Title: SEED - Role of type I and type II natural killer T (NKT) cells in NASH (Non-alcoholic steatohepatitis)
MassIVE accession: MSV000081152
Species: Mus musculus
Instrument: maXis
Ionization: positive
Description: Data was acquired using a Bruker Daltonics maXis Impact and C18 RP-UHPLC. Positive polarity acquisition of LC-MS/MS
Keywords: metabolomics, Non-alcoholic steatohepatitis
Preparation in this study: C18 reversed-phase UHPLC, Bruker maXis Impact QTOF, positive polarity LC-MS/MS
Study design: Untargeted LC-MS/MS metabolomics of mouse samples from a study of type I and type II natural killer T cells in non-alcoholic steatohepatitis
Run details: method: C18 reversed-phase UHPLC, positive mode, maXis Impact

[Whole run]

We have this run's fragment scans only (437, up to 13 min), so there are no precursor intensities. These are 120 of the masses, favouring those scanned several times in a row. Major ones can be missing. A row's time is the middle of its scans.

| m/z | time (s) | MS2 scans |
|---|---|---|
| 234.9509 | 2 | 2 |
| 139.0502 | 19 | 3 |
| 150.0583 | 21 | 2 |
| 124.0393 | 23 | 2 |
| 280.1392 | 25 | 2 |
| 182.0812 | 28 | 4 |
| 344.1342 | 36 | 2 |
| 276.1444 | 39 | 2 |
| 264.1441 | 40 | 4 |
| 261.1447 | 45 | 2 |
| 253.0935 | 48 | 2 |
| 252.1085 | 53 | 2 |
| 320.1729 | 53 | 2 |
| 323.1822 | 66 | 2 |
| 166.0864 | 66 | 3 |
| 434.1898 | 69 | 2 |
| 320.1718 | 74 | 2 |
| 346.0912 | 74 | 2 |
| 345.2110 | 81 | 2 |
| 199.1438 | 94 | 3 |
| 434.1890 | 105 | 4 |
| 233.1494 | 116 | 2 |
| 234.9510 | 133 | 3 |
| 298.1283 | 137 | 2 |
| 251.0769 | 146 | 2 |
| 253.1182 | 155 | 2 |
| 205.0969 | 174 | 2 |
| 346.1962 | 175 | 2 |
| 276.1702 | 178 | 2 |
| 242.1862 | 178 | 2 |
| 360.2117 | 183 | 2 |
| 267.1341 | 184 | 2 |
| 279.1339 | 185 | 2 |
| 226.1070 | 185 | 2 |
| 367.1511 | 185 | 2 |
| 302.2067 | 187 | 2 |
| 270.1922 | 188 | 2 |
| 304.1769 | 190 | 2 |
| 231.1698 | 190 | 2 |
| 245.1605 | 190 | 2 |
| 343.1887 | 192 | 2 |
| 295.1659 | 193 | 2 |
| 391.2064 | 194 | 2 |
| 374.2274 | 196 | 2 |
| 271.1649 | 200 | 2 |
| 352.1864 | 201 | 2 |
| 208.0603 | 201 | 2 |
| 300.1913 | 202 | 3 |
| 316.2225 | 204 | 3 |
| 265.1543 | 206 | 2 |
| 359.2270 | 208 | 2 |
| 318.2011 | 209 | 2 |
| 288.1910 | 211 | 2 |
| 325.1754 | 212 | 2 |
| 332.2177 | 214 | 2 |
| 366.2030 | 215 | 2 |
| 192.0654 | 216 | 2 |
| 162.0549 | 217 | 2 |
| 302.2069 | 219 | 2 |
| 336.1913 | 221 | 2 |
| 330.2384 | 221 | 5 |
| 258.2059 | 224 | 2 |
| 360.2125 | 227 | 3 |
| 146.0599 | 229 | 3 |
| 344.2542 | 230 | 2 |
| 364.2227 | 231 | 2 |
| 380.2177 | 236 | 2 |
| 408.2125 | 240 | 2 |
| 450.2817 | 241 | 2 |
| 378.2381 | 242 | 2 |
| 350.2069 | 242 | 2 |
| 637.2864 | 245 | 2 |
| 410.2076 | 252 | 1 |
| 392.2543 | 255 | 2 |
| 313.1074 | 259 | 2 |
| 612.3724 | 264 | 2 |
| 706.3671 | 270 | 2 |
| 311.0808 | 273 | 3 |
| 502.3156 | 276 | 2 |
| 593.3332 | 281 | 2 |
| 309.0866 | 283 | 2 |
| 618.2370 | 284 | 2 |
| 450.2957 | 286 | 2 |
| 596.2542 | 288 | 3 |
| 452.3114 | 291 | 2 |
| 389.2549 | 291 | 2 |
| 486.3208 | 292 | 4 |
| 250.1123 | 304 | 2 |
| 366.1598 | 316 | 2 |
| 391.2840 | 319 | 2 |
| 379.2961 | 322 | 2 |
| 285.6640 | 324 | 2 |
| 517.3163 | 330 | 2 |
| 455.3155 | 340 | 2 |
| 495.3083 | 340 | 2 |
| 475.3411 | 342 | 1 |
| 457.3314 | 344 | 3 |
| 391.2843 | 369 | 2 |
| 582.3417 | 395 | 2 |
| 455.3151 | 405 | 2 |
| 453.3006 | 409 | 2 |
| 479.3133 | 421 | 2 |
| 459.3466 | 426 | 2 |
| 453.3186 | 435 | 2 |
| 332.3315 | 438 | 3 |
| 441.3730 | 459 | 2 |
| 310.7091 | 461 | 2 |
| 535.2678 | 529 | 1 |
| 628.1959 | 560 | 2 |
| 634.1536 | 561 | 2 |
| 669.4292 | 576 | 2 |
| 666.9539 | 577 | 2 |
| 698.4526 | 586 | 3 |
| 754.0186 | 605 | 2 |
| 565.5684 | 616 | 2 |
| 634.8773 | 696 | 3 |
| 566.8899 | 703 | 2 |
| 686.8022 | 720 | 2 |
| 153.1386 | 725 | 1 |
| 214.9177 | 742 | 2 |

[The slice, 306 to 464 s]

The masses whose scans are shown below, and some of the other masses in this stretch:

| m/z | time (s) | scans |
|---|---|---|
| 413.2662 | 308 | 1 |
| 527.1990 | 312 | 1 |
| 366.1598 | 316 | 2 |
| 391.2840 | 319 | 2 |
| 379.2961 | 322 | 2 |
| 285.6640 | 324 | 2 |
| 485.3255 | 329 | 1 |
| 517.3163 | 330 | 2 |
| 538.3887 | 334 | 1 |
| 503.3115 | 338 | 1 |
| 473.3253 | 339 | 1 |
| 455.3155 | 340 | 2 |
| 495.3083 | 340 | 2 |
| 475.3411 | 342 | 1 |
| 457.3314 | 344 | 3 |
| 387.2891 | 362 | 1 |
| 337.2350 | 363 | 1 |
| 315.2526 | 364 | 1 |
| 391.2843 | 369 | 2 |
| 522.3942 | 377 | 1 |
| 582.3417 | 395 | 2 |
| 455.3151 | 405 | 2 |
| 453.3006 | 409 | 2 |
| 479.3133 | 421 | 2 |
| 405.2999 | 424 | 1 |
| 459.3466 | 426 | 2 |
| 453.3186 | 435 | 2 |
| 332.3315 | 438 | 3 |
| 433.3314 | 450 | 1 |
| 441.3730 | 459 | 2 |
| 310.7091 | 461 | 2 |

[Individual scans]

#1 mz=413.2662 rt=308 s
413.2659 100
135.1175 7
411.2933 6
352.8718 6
Ion formula C24H38NaO4+; adduct and structure open. This scan alone may not settle the call.

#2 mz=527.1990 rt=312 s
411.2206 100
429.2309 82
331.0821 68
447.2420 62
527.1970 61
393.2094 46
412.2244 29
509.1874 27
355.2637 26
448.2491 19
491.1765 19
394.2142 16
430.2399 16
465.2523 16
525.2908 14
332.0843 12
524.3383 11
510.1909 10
Formula candidates: C23H35N4O6S2+ 0.10. Neutral losses: H2O to 509.1874, SO3 to 447.2420.

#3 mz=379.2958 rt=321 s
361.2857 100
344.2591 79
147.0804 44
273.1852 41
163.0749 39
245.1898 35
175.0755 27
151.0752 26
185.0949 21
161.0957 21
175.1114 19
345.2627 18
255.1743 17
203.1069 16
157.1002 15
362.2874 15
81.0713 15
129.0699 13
C22H39N2O3+; most likely C22H38N2O3 as [M+H]+. No structure assigned. Estimated probability 0.77.
Peaks: m/z 361.2857 C22H37N2O2+; m/z 344.2591 C22H34NO2+; m/z 245.1898 C17H25O+; m/z 203.1069 C13H15O2+; m/z 175.1114 C12H15O+; m/z 175.0755 C11H11O2+; m/z 163.0749 C10H11O2+; m/z 161.0957 C11H13O+; m/z 151.0752 C9H11O2+; m/z 147.0804 C10H11O+; m/z 129.0699 C10H9+

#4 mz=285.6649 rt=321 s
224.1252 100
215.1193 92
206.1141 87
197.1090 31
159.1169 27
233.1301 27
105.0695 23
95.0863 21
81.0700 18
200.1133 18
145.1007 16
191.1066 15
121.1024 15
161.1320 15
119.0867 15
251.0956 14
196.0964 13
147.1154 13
Low-mass fragments fit 81.0700 C6H9+.

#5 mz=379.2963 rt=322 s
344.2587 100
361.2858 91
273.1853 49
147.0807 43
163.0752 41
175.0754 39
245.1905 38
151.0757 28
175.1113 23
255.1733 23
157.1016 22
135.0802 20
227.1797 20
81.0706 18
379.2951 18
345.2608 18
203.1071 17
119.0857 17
Ion formula probably C22H39N2O3+. Estimated probability 0.54.
Peaks: m/z 379.2951 precursor; m/z 361.2858 C22H37N2O2+; m/z 344.2587 C22H34NO2+; m/z 245.1905 C17H25O+; m/z 203.1071 C13H15O2+; m/z 175.1113 C12H15O+; m/z 175.0754 C11H11O2+; m/z 163.0752 C10H11O2+; m/z 157.1016 C12H13+; m/z 151.0757 C9H11O2+; m/z 147.0807 C10H11O+; m/z 135.0802 C9H11O+; m/z 119.0857 C9H11+; m/z 81.0706 C6H9+

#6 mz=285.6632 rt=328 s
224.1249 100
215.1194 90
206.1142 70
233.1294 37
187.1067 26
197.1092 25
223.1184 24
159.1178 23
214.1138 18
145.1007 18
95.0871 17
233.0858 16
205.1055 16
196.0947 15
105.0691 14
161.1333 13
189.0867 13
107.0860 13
No confident match or formula.

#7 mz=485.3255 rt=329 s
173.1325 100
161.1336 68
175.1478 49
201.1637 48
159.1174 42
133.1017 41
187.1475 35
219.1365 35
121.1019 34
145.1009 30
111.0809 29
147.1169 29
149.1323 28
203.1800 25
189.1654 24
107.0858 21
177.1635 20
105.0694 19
C30H45O5+; most likely C30H44O5 as [M+H]+. No structure assigned. Estimated probability 0.82.
Peaks: m/z 203.1800 C15H23+; m/z 201.1637 C15H21+; m/z 187.1475 C14H19+; m/z 177.1635 C13H21+; m/z 175.1478 C13H19+; m/z 173.1325 C13H17+; m/z 159.1174 C12H15+; m/z 149.1323 C11H17+; m/z 147.1169 C11H15+; m/z 145.1009 C11H13+; m/z 133.1017 C10H13+; m/z 121.1019 C9H13+; m/z 111.0809 C7H11O+; m/z 107.0858 C8H11+; m/z 105.0694 C8H9+

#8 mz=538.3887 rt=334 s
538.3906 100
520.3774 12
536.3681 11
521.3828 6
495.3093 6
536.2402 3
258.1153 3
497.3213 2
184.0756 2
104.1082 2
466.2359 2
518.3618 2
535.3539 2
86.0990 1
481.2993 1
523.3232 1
Ion formula probably C34H52NO4+. This scan alone may not settle the call.

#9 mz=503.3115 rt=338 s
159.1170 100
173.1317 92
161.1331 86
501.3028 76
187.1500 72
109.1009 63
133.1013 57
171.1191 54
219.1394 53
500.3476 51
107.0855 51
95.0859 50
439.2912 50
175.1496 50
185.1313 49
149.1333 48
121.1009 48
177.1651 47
Low-mass fragments fit 159.1170 C12H15+, 133.1013 C10H13+, 121.1009 C9H13+, 109.1009 C8H13+, 107.0855 C8H11+, 95.0859 C7H11+.

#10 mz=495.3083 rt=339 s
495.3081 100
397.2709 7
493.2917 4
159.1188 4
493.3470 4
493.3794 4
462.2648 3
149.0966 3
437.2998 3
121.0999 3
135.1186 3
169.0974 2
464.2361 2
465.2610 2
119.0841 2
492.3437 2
Ion formula probably C29H44NaO5+. Another ion of the same compound would help confirm this.

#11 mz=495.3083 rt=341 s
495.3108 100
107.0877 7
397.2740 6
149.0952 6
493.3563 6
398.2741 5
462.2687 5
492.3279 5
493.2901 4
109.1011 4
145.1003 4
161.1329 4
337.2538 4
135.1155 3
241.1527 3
Ion formula C29H44NaO5+; adduct and structure open. Another ion of the same compound would help confirm this.

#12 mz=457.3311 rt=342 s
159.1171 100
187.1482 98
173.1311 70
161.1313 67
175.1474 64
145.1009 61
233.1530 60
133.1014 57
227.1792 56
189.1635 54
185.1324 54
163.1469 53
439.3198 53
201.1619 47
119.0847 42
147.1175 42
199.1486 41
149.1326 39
C29H45O4+; most likely C29H44O4 as [M+H]+. No structure assigned. Estimated probability 0.86.
Chance of each structure for C29H44O4 [M+H]+: 30-Norhederagenin, C=C1CCC2(C(=O)O)CCC3(C)C(=CCC4C5(C)CCC(O)C(C)(CO)C5CCC43C)C2C1 (17%); not listed (83%)
Peaks: m/z 439.3198 C29H43O3+; m/z 233.1530 C15H21O2+; m/z 227.1792 C17H23+; m/z 199.1486 C15H19+; m/z 189.1635 C14H21+; m/z 187.1482 C14H19+; m/z 185.1324 C14H17+; m/z 175.1474 C13H19+; m/z 159.1171 C12H15+; m/z 149.1326 C11H17+; m/z 147.1175 C11H15+; m/z 145.1009 C11H13+; m/z 133.1014 C10H13+; m/z 119.0847 C9H11+

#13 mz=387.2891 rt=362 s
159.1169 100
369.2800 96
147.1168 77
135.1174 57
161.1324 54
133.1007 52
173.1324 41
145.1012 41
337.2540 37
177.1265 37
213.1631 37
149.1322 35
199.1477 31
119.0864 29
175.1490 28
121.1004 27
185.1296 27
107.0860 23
[M+H-2H2O]+ of C25H42O5; probably COC(=O)CCC(C)C1CCC2C3C(O)C(O)C4CC(O)CCC4(C)C3CCC12C or a near isomer. Estimated probability 0.83.
Chance of each structure: COC(=O)CCC(C)C1CCC2C3C(O)C(O)C4CC(O)CCC4(C)C3CCC12C as [M+H-2H2O]+ (23%); COC(=O)CCC(C)C1CCC2C3C(O)CC4(O)CC(O)CCC4(C)C3CCC12C as [M+H-2H2O]+ (8%); COC(=O)CCC(C)C1CCC2C3CC(=O)C4CC(O)CCC4(C)C3CCC12C as [M+H-H2O]+ (4%); not listed (65%)
Peaks: m/z 369.2800 C25H37O2+; m/z 213.1631 C16H21+; m/z 199.1477 C15H19+; m/z 177.1265 C12H17O+; m/z 175.1490 C13H19+; m/z 173.1324 C13H17+; m/z 161.1324 C12H17+; m/z 159.1169 C12H15+; m/z 149.1322 C11H17+; m/z 147.1168 C11H15+; m/z 145.1012 C11H13+; m/z 135.1174 C10H15+; m/z 133.1007 C10H13+; m/z 121.1004 C9H13+; m/z 119.0864 C9H11+; m/z 107.0860 C8H11+

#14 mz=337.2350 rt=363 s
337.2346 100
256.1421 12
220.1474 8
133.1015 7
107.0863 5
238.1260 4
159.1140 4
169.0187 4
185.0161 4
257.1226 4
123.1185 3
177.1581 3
Ion formula C18H34NaO4+; adduct and structure open. Another ion of the same compound would help confirm this.

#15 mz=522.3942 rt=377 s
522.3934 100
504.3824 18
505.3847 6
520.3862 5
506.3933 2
Ion formula probably C34H52NO3+. Estimated probability 0.55.
Peaks: m/z 522.3934 precursor; m/z 504.3824 C34H50NO2+

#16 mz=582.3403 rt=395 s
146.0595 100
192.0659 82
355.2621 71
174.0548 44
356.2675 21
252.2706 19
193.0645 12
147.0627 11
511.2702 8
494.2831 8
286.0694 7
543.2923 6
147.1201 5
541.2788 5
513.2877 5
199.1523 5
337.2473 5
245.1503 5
C34H48NO7+; most likely C34H47NO7 as [M+H]+. No structure assigned. This scan alone may not settle the call. Estimated probability 0.86.
Chance of each structure for C34H47NO7 [M+H]+: CC(CCC(=O)O)C1CCC2C3C(O)CC4CC(OC(=O)CC5C(=O)Nc6ccccc65)CCC4(C)C3CC(O)C12C (in silico) (18%); not listed (82%)
Peaks: m/z 511.2702 C30H39O7+; m/z 355.2621 C24H35O2+; m/z 193.0645 C14H9O+; m/z 192.0659 C10H10NO3+; m/z 174.0548 C10H8NO2+; m/z 146.0595 C9H8NO+

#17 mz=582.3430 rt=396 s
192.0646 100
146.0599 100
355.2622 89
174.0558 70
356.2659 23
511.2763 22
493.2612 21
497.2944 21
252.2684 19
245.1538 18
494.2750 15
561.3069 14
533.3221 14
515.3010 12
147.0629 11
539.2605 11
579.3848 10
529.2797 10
C34H48NO7+; most likely C34H47NO7 as [M+H]+. No structure assigned. Estimated probability 0.89.
Chance of each structure for C34H47NO7 [M+H]+: CC(CCC(=O)O)C1CCC2C3C(O)CC4CC(OC(=O)CC5C(=O)Nc6ccccc65)CCC4(C)C3CC(O)C12C (in silico) (22%); not listed (78%)
Peaks: m/z 515.3010 C30H43O7+; m/z 355.2622 C24H35O2+; m/z 252.2684 C17H34N+; m/z 245.1538 C16H21O2+; m/z 192.0646 C10H10NO3+; m/z 174.0558 C10H8NO2+; m/z 146.0599 C9H8NO+

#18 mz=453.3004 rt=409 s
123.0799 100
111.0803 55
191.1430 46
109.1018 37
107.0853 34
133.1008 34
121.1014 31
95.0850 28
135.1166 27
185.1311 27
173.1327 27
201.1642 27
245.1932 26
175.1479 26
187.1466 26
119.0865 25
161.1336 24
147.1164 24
Ion formula C29H41O4+; adduct and structure open. This scan alone may not settle the call. Estimated probability 0.95.
Peaks: m/z 201.1642 C15H21+; m/z 191.1430 C13H19O+; m/z 175.1479 C13H19+; m/z 173.1327 C13H17+; m/z 147.1164 C11H15+; m/z 135.1166 C10H15+; m/z 133.1008 C10H13+; m/z 123.0799 C8H11O+; m/z 121.1014 C9H13+; m/z 119.0865 C9H11+; m/z 111.0803 C7H11O+; m/z 109.1018 C8H13+; m/z 107.0853 C8H11+; m/z 95.0850 C7H11+

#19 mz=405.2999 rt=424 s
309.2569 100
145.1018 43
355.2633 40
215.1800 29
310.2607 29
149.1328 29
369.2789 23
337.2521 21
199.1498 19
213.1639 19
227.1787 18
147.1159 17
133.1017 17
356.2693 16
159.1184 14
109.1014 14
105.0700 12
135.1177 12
[M+H]+ of C25H40O4; best candidate, uncertain: methyl (3alpha)-3-hydroxy-12-oxocholan-24-oate, COC(=O)CCC(C)C1CCC2C3CCC4CC(O)CCC4(C)C3CC(=O)C12C. Estimated probability 0.51.
Chance of each structure for C25H40O4 [M+H]+: methyl (3alpha)-3-hydroxy-12-oxocholan-24-oate, COC(=O)CCC(C)C1CCC2C3CCC4CC(O)CCC4(C)C3CC(=O)C12C (51%); COC1CCC2(C)C(CCC3C2CC(=O)C2(C)C(C(C)CCC(=O)O)CCC32)C1 (9%); COC(=O)CCC(C)C1CCC2C3CCC4CCCCC4(C)C3C(O)C(=O)C12C (8%); COC(=O)CCC(C)C1CCC2C3C(=O)CC4CC(O)CCC4(C)C3CCC12C (4%); not listed (28%)
Peaks: m/z 369.2789 C25H37O2+; m/z 355.2633 C24H35O2+; m/z 337.2521 C24H33O+; m/z 309.2569 C23H33+; m/z 227.1787 C17H23+; m/z 215.1800 C16H23+; m/z 213.1639 C16H21+; m/z 149.1328 C11H17+; m/z 147.1159 C11H15+; m/z 145.1018 C11H13+; m/z 135.1177 C10H15+; m/z 133.1017 C10H13+; m/z 109.1014 C8H13+; m/z 105.0700 C8H9+

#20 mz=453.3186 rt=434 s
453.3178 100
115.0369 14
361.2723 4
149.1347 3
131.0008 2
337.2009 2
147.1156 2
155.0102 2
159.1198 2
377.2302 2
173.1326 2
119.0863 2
C24H46NaO6+; most likely C24H46O6 as [M+Na]+. No structure assigned. Estimated probability 0.74.
Peaks: m/z 453.3178 precursor; m/z 173.1326 C13H17+; m/z 119.0863 C9H11+; m/z 115.0369 C3H8NaO3+

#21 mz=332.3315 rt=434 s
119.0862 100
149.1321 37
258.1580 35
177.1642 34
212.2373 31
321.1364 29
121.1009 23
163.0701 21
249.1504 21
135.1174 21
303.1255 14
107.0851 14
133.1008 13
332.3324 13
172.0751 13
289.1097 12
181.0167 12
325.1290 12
Ion formula probably C23H42N+. Estimated probability 0.77.
Peaks: m/z 332.3324 precursor; m/z 212.2373 C14H30N+; m/z 177.1642 C13H21+; m/z 149.1321 C11H17+; m/z 135.1174 C10H15+; m/z 133.1008 C10H13+; m/z 121.1009 C9H13+; m/z 119.0862 C9H11+; m/z 107.0851 C8H11+

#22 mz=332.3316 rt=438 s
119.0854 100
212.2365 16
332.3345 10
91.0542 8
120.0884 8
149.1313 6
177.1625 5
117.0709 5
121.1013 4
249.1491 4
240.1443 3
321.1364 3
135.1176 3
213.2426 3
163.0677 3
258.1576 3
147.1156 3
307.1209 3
[M]+ of C23H42N; probably Benzyl-dimethyl-tetradecylammonium, CCCCCCCCCCCCCC[N+](C)(C)Cc1ccccc1 or a near isomer. This scan alone may not settle the call. Estimated probability 0.83.
Peaks: m/z 332.3345 precursor; m/z 212.2365 C14H30N+; m/z 121.1013 C9H13+; m/z 119.0854 C9H11+; m/z 117.0709 C9H9+; m/z 91.0542 C7H7+

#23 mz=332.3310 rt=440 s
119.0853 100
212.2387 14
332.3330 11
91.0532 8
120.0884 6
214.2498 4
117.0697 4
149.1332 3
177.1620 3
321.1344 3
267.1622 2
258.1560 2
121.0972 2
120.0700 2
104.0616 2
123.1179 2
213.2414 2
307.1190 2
[M]+ of C23H42N; probably Benzyl-dimethyl-tetradecylammonium, CCCCCCCCCCCCCC[N+](C)(C)Cc1ccccc1 or a near isomer. This scan alone may not settle the call. Estimated probability 0.90.
Peaks: m/z 332.3330 precursor; m/z 119.0853 C9H11+

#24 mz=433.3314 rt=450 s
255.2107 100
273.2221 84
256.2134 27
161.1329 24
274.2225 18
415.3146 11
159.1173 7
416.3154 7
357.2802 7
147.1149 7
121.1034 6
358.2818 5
Tentatively Barbourgenin, CC1C2C(CC3C4CCC5CC(O)CCC5(C)C4CCC32C)OC12CCC(CO)CO2 or a related isomer (C27H44O4, [M+H]+). Estimated probability 0.50.
Peaks: m/z 357.2802 C24H37O2+; m/z 273.2221 C19H29O+; m/z 255.2107 C19H27+; m/z 161.1329 C12H17+; m/z 159.1173 C12H15+

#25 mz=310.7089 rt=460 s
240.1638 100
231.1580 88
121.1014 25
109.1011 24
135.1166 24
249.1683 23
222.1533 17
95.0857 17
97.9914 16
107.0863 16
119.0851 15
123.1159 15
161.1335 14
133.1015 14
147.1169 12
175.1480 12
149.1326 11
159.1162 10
Low-mass fragments fit 109.1011 C8H13+, 95.0857 C7H11+.

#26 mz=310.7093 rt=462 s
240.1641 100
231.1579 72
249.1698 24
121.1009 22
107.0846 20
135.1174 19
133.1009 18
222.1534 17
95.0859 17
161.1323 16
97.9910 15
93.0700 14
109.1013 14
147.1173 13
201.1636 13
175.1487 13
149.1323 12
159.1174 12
Low-mass fragments fit 109.1013 C8H13+, 95.0859 C7H11+, 93.0700 C7H9+.

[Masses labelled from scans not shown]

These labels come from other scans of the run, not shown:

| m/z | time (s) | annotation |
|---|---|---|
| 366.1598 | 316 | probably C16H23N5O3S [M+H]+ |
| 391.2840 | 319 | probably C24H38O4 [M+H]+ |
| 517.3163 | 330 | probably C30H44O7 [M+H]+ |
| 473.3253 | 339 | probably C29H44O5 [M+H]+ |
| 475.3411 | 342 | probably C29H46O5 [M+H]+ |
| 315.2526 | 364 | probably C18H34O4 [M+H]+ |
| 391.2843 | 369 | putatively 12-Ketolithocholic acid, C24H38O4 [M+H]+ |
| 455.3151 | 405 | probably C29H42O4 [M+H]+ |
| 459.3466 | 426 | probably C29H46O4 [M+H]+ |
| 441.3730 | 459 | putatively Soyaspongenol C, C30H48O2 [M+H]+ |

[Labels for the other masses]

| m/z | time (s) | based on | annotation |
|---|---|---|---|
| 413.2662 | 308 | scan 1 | probably C24H38NaO4+ |
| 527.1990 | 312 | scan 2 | unknown |
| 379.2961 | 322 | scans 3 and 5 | probably C22H38N2O3 [M+H]+ |
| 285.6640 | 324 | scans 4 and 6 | unknown |
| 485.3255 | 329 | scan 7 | probably C30H44O5 [M+H]+ |
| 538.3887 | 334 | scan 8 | tentatively C34H52NO4+ |
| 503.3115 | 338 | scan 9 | unknown |
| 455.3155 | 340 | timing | probably [M+H-H2O]+ of the molecule that gives 473.3253 (C29H44O5) |
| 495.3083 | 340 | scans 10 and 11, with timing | probably [M+Na]+ of the molecule that gives 473.3253 (C29H44O5) |
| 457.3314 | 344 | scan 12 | probably C29H44O4 [M+H]+ |
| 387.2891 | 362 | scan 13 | likely COC(=O)CCC(C)C1CCC2C3C(O)C(O)C4CC(O)CCC4(C)C3CCC12C or an isomer, C25H42O5 [M+H-2H2O]+ |
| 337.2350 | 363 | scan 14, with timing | probably [M+Na]+ of the molecule that gives 315.2526 (C18H34O4) |
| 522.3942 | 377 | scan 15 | tentatively C34H52NO3+ |
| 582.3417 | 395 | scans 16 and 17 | probably C34H47NO7 [M+H]+ |
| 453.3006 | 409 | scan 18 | probably C29H41O4+ |
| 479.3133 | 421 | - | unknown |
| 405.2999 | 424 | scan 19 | tentatively methyl (3alpha)-3-hydroxy-12-oxocholan-24-oate, C25H40O4 [M+H]+ |
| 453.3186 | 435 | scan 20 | probably C24H46O6 [M+Na]+ |
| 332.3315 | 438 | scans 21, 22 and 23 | likely Benzyl-dimethyl-tetradecylammonium or an isomer, C23H42N [M]+, usually a lab contaminant |
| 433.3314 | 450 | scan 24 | tentatively Barbourgenin or an isomer, C27H44O4 [M+H]+ |
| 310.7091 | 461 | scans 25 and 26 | unknown |

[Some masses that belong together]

- At 339 s, 3 masses probably come from one molecule, C29H44O5: 473.3253 [M+H]+, 495.3083 [M+Na]+ and 455.3155 [M+H-H2O]+.
- At 364 s, 2 masses probably come from one molecule, C18H34O4: 315.2526 [M+H]+ and 337.2350 [M+Na]+.